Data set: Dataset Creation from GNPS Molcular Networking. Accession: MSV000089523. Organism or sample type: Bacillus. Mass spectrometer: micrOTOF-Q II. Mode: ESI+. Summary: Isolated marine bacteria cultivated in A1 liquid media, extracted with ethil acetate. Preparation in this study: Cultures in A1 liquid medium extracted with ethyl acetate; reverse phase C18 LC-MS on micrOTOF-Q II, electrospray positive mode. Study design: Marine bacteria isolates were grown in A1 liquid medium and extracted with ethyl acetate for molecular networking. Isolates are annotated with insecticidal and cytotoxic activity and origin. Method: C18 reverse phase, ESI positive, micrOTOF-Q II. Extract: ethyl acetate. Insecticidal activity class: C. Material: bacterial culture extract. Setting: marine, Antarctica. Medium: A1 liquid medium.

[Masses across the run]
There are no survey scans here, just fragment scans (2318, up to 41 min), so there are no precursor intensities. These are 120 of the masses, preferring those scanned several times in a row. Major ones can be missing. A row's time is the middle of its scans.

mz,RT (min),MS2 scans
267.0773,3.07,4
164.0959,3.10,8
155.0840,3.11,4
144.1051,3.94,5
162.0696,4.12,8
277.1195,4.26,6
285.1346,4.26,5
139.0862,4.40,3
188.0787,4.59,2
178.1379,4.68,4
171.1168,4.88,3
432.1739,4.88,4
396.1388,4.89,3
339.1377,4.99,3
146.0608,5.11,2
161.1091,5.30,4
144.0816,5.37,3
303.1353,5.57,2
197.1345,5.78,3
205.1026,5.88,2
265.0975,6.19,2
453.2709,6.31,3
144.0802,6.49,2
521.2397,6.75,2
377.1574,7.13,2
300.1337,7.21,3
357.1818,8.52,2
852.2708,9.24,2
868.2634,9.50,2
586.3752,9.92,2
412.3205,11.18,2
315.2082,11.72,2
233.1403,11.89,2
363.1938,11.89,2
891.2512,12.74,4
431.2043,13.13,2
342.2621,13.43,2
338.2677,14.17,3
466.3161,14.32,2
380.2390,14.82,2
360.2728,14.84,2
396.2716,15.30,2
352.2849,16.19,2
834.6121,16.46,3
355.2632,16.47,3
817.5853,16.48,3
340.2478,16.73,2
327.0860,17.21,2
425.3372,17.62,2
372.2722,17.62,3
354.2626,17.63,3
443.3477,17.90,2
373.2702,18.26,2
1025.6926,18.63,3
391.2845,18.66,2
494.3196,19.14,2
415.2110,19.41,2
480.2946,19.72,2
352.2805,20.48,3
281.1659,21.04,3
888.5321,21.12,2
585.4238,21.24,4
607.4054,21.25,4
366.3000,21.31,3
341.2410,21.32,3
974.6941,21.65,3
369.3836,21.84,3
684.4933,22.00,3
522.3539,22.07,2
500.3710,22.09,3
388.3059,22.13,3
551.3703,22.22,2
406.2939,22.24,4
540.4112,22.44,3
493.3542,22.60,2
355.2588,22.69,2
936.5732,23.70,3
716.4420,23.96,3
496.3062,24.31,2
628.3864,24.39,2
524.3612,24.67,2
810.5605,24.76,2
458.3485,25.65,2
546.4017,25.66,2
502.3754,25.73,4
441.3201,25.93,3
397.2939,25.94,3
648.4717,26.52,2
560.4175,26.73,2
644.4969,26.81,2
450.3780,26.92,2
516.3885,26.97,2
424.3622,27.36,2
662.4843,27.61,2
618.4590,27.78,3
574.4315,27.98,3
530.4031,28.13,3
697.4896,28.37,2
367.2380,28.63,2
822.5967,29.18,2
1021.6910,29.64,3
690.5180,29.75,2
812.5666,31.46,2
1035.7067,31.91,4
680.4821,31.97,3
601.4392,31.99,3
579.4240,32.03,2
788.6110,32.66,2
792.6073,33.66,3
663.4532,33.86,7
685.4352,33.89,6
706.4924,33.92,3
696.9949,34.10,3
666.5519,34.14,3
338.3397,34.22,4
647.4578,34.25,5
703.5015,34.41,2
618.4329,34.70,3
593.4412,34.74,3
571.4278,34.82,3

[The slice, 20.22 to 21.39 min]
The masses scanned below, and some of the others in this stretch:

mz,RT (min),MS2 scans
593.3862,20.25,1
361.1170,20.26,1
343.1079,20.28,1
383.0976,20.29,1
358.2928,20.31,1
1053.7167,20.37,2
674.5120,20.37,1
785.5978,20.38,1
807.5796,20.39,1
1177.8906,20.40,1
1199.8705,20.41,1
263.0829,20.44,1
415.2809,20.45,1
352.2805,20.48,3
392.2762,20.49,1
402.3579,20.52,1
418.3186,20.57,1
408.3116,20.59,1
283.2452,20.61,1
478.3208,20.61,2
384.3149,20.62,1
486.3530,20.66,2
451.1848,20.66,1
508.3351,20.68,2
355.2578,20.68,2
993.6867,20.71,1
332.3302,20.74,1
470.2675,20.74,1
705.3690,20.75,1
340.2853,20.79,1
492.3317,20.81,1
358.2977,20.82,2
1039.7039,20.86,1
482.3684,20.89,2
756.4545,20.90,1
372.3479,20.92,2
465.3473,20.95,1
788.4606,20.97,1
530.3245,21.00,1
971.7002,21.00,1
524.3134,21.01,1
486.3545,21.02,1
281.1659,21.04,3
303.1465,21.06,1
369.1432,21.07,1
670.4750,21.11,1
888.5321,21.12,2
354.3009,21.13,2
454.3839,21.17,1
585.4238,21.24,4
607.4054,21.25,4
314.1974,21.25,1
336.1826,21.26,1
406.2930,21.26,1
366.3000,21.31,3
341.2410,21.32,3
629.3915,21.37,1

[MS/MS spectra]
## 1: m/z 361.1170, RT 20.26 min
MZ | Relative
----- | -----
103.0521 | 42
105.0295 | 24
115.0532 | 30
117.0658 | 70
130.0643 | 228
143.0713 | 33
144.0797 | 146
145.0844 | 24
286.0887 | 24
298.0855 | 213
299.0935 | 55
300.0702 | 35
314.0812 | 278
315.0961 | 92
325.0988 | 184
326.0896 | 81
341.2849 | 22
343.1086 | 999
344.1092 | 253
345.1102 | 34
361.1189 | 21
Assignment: Formula candidates: C18H18FN2O5+, score 0.66; C13H21N4O6S+, score 0.10. Top candidate: [M+H]+ of C18H17FN2O5. Assuming C18H18FN2O5+: fragment formulas: 343.1086 C18H16FN2O4+, 325.0988 C18H14FN2O3+, 315.0961 C16H15N2O5+, 314.0812 C17H13FNO4+, 298.0855 C17H13FNO3+, 117.0658 C4H9N2O2+, 103.0521 C8H7+. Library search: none.

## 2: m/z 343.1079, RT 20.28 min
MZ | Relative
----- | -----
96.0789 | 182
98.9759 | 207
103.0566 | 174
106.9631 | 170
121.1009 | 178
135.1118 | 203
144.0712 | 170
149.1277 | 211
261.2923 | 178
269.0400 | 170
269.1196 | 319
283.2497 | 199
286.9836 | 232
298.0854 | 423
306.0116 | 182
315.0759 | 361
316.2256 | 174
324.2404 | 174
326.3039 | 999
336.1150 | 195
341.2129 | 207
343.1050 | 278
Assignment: Losses from the precursor: C2H4 to 315.0759, CH3NO to 298.0854. No confident formula. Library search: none.

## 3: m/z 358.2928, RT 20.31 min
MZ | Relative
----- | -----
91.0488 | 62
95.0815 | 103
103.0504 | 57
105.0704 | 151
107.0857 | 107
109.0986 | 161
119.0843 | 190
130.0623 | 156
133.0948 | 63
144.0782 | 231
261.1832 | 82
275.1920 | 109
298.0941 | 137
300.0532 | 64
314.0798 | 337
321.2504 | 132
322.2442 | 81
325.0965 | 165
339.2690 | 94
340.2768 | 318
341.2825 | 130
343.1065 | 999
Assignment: Small ions: 133.0948 C5H13N2O2+, 107.0857 C8H11+. No confident formula. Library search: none.

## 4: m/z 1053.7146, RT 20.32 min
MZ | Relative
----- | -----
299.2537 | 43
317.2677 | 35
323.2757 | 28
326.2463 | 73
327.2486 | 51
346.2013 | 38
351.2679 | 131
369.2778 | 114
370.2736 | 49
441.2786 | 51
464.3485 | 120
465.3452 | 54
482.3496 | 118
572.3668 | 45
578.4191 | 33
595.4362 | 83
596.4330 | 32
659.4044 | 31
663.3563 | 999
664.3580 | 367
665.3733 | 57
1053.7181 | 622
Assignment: [M+NH4]+ of C53H93N7O13; a weak lead is Surfactin C, CC(C)CCCCCCCCCC1CC(O)=NC(CCC(=O)O)C(O)=NC(CC(C)C)C(O)=NC(CC(C)C)C(O)=NC(C(C)C)C(O)=NC(CC(=O)O)C(O)=NC(CC(C)C)C(O)=NC(CC(C)C)C(=O)O1 or something close to it. (p = 0.58)

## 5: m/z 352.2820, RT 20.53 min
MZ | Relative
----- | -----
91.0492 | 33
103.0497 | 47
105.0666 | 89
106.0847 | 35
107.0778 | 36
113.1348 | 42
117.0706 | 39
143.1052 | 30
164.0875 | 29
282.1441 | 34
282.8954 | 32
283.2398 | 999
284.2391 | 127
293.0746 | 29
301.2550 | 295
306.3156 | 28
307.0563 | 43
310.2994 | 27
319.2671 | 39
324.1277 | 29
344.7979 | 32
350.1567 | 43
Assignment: Formula candidates: C21H38NO3+, score 0.16. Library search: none.

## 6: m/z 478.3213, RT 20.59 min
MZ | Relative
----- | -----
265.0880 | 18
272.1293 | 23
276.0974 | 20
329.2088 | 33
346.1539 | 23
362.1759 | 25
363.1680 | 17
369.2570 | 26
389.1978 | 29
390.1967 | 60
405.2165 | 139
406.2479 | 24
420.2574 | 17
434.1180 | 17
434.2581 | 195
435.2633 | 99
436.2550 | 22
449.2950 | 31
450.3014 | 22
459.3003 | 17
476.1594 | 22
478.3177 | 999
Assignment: Tentatively CCN=C1C=CC(=C(c2ccc(N(CC)CC)cc2)c2ccc(N(CC)CC)cc2)c2ccccc21 (C33H39N3, [M+H]+). (p = 0.66).
Ranked candidates for C33H39N3 [M+H]+:
- CCN=C1C=CC(=C(c2ccc(N(CC)CC)cc2)c2ccc(N(CC)CC)cc2)c2ccccc21 66%
- other 34%
Peak assignments:
- 478.3177 = precursor
- 449.2950 = C32H37N2+ (loss of CH3N)
- 434.2581 = C30H32N3+ (loss of C3H8)
- 406.2479 = C30H32N+ (loss of C3H8N2)
- 369.2570 = C28H33+

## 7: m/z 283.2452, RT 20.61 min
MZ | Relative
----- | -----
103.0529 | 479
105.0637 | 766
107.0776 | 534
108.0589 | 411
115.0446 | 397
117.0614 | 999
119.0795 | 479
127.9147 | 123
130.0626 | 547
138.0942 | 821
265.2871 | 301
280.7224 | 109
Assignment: No confident formula. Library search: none.

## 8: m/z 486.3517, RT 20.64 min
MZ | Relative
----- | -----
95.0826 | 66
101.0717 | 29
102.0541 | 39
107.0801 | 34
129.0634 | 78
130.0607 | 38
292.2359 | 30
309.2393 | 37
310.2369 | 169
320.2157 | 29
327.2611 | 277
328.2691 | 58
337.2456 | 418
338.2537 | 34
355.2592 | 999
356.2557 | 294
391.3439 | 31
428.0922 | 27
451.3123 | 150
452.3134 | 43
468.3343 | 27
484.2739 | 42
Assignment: Losses from the precursor: H2O + NH3 to 451.3123. Formula candidates: C25H48N3O6+, score 0.08. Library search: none.

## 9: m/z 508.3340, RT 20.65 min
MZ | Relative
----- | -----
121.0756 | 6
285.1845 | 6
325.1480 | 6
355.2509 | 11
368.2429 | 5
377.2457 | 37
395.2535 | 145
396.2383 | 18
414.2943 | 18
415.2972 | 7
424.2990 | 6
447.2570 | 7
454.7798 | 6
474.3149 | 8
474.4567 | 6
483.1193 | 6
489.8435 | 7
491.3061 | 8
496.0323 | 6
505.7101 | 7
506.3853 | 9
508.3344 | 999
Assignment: Formula candidates: C27H46N3O6+, score 0.14. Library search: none.

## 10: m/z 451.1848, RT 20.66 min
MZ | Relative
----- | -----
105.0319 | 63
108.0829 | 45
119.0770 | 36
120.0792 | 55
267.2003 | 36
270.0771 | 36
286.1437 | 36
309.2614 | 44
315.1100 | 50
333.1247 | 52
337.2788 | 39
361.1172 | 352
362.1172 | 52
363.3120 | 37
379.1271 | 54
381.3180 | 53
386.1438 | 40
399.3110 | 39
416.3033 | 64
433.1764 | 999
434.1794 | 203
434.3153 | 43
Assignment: Formula candidates: C25H27N2O6+, score 0.34. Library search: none.

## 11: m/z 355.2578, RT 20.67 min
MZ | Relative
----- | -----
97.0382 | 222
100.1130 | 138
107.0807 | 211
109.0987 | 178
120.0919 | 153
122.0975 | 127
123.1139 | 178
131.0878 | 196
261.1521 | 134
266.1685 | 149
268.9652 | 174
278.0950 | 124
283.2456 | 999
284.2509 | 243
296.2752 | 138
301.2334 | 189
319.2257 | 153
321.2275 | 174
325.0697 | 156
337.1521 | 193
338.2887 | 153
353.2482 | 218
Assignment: Small ions: 122.0975 C8H12N+, 100.1130 C6H14N+. No confident formula. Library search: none.

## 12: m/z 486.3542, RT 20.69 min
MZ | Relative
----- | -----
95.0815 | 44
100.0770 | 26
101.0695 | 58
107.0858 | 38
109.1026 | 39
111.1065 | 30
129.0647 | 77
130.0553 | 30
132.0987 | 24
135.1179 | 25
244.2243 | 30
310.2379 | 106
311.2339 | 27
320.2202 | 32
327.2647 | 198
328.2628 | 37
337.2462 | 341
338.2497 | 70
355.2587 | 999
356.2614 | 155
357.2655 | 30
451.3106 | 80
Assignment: Small ions: 101.0695 C4H9N2O+. Formula candidates: C25H48N3O6+, score 0.11. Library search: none.

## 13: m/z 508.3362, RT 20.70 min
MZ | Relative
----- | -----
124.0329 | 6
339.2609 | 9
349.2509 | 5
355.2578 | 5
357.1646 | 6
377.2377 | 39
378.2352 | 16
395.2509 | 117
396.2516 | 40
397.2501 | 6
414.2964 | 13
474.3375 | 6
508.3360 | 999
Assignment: Formula candidates: C25H51NO7P+, score 0.10. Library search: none.

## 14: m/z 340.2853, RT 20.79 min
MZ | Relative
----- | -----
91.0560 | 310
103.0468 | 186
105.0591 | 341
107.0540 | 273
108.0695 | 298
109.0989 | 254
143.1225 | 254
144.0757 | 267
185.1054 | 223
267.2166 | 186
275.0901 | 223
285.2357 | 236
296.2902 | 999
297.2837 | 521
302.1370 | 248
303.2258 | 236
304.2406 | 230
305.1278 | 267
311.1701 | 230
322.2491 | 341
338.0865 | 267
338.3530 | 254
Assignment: Ion formula probably C20H38NO3+. Some main peaks are unassigned, so the spectrum may be mixed.

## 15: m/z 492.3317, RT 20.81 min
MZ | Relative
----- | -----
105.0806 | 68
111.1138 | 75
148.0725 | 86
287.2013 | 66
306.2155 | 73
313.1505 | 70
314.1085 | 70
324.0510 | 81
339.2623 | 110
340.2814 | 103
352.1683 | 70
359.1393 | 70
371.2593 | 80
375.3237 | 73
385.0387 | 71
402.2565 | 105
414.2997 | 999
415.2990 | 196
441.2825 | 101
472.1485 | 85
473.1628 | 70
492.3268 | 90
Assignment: C28H46NO6+; most likely C28H45NO6 as [M+H]+. No structure assigned. A better scan would help confirm this. (p = 0.85).
Peak assignments:
- 492.3268 = precursor
- 415.2990 = C23H43O6+ (loss of C5H3N)
- 414.2997 = C26H40NO3+ (loss of C2H6O3)
- 375.3237 = C25H43O2+
- 340.2814 = C20H38NO3+
- 287.2013 = C19H27O2+

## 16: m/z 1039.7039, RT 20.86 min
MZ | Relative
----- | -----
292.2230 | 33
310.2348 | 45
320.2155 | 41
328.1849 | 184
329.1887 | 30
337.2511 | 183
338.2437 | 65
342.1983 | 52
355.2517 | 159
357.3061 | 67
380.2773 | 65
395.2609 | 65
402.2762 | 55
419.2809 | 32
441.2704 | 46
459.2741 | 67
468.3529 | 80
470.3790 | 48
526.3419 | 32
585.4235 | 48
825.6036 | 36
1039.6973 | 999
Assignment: [M+NH4]+ of C52H91N7O13; a weak lead is Surfactin, CCCCCCCCCCCC1CC(=O)NC(CCC(=O)O)C(=O)NC(CC(C)C)C(=O)NC(CC(C)C)C(=O)NC(C(C)C)C(=O)NC(CC(=O)O)C(=O)NC(CC(C)C)C(=O)NC(CC(C)C)C(=O)O1 or something close to it. (p = 0.58)

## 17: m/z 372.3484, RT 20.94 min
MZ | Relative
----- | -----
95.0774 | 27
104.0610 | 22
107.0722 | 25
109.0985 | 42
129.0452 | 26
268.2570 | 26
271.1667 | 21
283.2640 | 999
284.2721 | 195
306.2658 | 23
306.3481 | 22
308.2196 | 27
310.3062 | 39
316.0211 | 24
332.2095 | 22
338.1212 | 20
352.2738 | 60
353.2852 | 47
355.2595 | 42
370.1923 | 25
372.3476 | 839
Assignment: [M]+ of C22H46NO3; a weak lead is 2-hexadecanoyloxyethyl-(2-hydroxyethyl)-dimethylazanium, CCCCCCCCCCCCCCCC(=O)OCC[N+](C)(C)CCO or something close to it. (p = 0.58). Likely class: Organonitrogen compounds.
Peak assignments:
- 372.3476 = precursor
- 283.2640 = C18H35O2+ (loss of C4H11NO)

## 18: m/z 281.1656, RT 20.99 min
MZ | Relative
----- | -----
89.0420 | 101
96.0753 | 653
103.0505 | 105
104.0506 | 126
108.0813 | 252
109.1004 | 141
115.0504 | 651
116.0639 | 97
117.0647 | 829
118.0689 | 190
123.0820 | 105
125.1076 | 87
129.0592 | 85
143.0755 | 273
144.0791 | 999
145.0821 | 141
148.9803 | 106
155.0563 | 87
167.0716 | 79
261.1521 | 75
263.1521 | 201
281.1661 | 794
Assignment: Ion formula probably C18H21N2O+. Some main peaks are unassigned, so the spectrum may be mixed.

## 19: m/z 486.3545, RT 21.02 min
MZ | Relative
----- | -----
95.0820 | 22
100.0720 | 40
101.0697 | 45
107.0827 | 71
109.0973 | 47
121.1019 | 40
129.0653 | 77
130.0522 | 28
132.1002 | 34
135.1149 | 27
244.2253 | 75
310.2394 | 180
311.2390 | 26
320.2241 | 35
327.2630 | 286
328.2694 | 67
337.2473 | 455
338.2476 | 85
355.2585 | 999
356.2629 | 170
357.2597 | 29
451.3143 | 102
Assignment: Losses from the precursor: H2O + NH3 to 451.3143. Formula candidates: C25H48N3O6+, score 0.16. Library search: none.

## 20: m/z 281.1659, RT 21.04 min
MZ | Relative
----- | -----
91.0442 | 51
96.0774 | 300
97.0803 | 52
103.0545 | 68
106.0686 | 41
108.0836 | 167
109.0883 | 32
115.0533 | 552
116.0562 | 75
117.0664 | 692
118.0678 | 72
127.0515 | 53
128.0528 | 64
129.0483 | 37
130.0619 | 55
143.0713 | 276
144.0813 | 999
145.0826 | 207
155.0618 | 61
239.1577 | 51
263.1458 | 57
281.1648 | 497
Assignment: C18H21N2O+; most likely C18H20N2O as [M+H]+. No structure assigned. A better scan would help confirm this. (p = 0.82).
Peak assignments:
- 281.1648 = precursor
- 144.0813 = C10H10N+
- 115.0533 = C9H7+
- 103.0545 = C8H7+

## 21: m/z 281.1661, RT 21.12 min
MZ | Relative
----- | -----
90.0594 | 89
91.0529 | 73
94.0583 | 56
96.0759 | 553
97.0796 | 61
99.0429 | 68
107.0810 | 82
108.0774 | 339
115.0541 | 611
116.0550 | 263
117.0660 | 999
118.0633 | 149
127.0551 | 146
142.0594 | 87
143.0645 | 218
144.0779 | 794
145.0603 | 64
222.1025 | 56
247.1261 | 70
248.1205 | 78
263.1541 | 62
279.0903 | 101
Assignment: C18H21N2O+; most likely C18H20N2O as [M+H]+. No structure assigned. Some main peaks are unassigned, so the spectrum may be mixed.

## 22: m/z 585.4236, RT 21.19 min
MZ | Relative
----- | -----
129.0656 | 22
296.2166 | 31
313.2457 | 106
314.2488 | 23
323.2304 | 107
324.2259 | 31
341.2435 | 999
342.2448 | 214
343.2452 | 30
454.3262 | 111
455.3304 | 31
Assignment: Formula candidates: C35H57N2O5+, score 0.09. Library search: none.

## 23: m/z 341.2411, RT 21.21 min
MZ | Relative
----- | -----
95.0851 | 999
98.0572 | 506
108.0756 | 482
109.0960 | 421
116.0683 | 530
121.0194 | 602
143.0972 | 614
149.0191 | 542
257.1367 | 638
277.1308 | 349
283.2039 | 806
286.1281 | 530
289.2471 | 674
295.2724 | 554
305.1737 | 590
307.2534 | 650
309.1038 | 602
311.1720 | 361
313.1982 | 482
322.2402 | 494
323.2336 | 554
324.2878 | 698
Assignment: Losses from the precursor: H2S to 307.2534. Small ions: 116.0683 C5H10NO2+. No confident formula. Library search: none.

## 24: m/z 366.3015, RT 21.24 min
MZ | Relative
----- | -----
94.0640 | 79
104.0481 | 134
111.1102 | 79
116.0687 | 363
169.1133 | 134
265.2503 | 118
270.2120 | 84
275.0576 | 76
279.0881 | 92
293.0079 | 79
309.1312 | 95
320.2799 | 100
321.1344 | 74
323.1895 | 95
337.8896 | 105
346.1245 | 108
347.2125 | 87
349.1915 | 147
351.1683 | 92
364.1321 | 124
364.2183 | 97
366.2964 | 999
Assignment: Ion formula probably C22H40NO3+.

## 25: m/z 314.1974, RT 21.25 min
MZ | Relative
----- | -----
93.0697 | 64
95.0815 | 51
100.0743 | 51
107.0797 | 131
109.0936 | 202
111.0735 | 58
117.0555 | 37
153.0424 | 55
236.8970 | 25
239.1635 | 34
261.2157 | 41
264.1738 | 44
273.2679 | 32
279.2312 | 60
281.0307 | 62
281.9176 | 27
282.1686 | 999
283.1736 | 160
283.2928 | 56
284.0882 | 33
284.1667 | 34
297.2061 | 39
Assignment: Losses from the precursor: CH4O to 282.1686. Small ions: 107.0797 C3H11N2O2+. Formula candidates: C16H28NO5+, score 0.23. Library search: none.

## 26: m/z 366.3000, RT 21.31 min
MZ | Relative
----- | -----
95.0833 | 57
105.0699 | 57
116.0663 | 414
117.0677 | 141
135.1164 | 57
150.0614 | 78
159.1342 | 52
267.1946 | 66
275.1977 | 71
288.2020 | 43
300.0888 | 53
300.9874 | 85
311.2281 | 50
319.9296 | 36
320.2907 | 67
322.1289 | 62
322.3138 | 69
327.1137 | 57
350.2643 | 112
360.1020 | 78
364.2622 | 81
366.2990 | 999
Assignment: Ion formula probably C22H40NO3+.

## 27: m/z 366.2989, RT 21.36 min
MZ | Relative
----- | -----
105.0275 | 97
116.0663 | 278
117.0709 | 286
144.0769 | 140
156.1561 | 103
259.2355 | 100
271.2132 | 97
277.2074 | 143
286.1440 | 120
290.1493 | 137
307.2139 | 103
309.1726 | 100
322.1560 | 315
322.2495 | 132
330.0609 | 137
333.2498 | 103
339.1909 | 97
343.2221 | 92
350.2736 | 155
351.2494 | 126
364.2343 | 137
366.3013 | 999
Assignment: Ion formula probably C22H40NO3+. A better scan would help confirm this. Some main peaks are unassigned, so the spectrum may be mixed.

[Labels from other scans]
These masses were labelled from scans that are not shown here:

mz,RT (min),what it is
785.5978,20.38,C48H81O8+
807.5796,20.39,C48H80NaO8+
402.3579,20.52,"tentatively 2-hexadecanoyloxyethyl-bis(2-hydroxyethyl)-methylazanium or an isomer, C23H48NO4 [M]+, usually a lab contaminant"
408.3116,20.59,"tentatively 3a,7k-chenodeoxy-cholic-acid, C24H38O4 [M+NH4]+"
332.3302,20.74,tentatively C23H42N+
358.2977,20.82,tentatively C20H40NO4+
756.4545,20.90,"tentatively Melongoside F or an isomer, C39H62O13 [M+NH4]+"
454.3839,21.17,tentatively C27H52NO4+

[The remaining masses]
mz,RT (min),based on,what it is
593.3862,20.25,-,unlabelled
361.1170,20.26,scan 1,unlabelled
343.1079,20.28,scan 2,unlabelled
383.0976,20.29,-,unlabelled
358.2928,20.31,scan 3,unlabelled
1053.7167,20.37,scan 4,"tentatively Surfactin C or an isomer, C53H93N7O13 [M+NH4]+"
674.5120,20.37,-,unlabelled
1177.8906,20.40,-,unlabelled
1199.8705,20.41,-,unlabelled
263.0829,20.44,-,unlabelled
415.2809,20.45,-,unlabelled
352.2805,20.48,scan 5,unlabelled
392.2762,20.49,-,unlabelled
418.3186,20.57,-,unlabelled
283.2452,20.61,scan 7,unlabelled
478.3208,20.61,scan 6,"tentatively CCN=C1C=CC(=C(c2ccc(N(CC)CC)cc2)c2ccc(N(CC)CC)cc2)c2ccccc21, C33H39N3 [M+H]+, usually a lab contaminant"
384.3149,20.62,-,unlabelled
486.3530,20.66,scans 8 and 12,unlabelled
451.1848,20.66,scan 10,unlabelled
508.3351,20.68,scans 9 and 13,unlabelled
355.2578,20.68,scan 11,unlabelled
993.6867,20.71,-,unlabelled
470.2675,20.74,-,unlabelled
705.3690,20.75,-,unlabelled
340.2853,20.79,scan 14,tentatively C20H38NO3+ (the spectrum may be mixed)
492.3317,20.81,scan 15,probably C28H45NO6 [M+H]+
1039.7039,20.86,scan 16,"tentatively Surfactin or an isomer, C52H91N7O13 [M+NH4]+"
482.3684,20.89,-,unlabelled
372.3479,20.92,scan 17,"tentatively 2-hexadecanoyloxyethyl-(2-hydroxyethyl)-dimethylazanium or an isomer, C22H46NO3 [M]+"
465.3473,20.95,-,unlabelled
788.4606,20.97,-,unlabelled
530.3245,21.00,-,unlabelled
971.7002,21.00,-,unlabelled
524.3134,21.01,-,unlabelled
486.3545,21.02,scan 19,unlabelled
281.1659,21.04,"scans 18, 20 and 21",probably C18H20N2O [M+H]+
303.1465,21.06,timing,probably [M+Na]+ of the molecule that gives 281.1659 (C18H20N2O)
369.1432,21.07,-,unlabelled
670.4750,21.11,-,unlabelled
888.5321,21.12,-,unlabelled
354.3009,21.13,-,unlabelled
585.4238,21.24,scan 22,unlabelled
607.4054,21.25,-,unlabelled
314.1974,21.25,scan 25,unlabelled
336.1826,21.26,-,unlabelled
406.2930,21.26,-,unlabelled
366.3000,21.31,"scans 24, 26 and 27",tentatively C22H40NO3+
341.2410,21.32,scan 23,unlabelled
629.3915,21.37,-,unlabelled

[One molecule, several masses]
- At 21.04 min, 2 masses probably come from one molecule, C18H20N2O: 281.1659 [M+H]+ and 303.1465 [M+Na]+.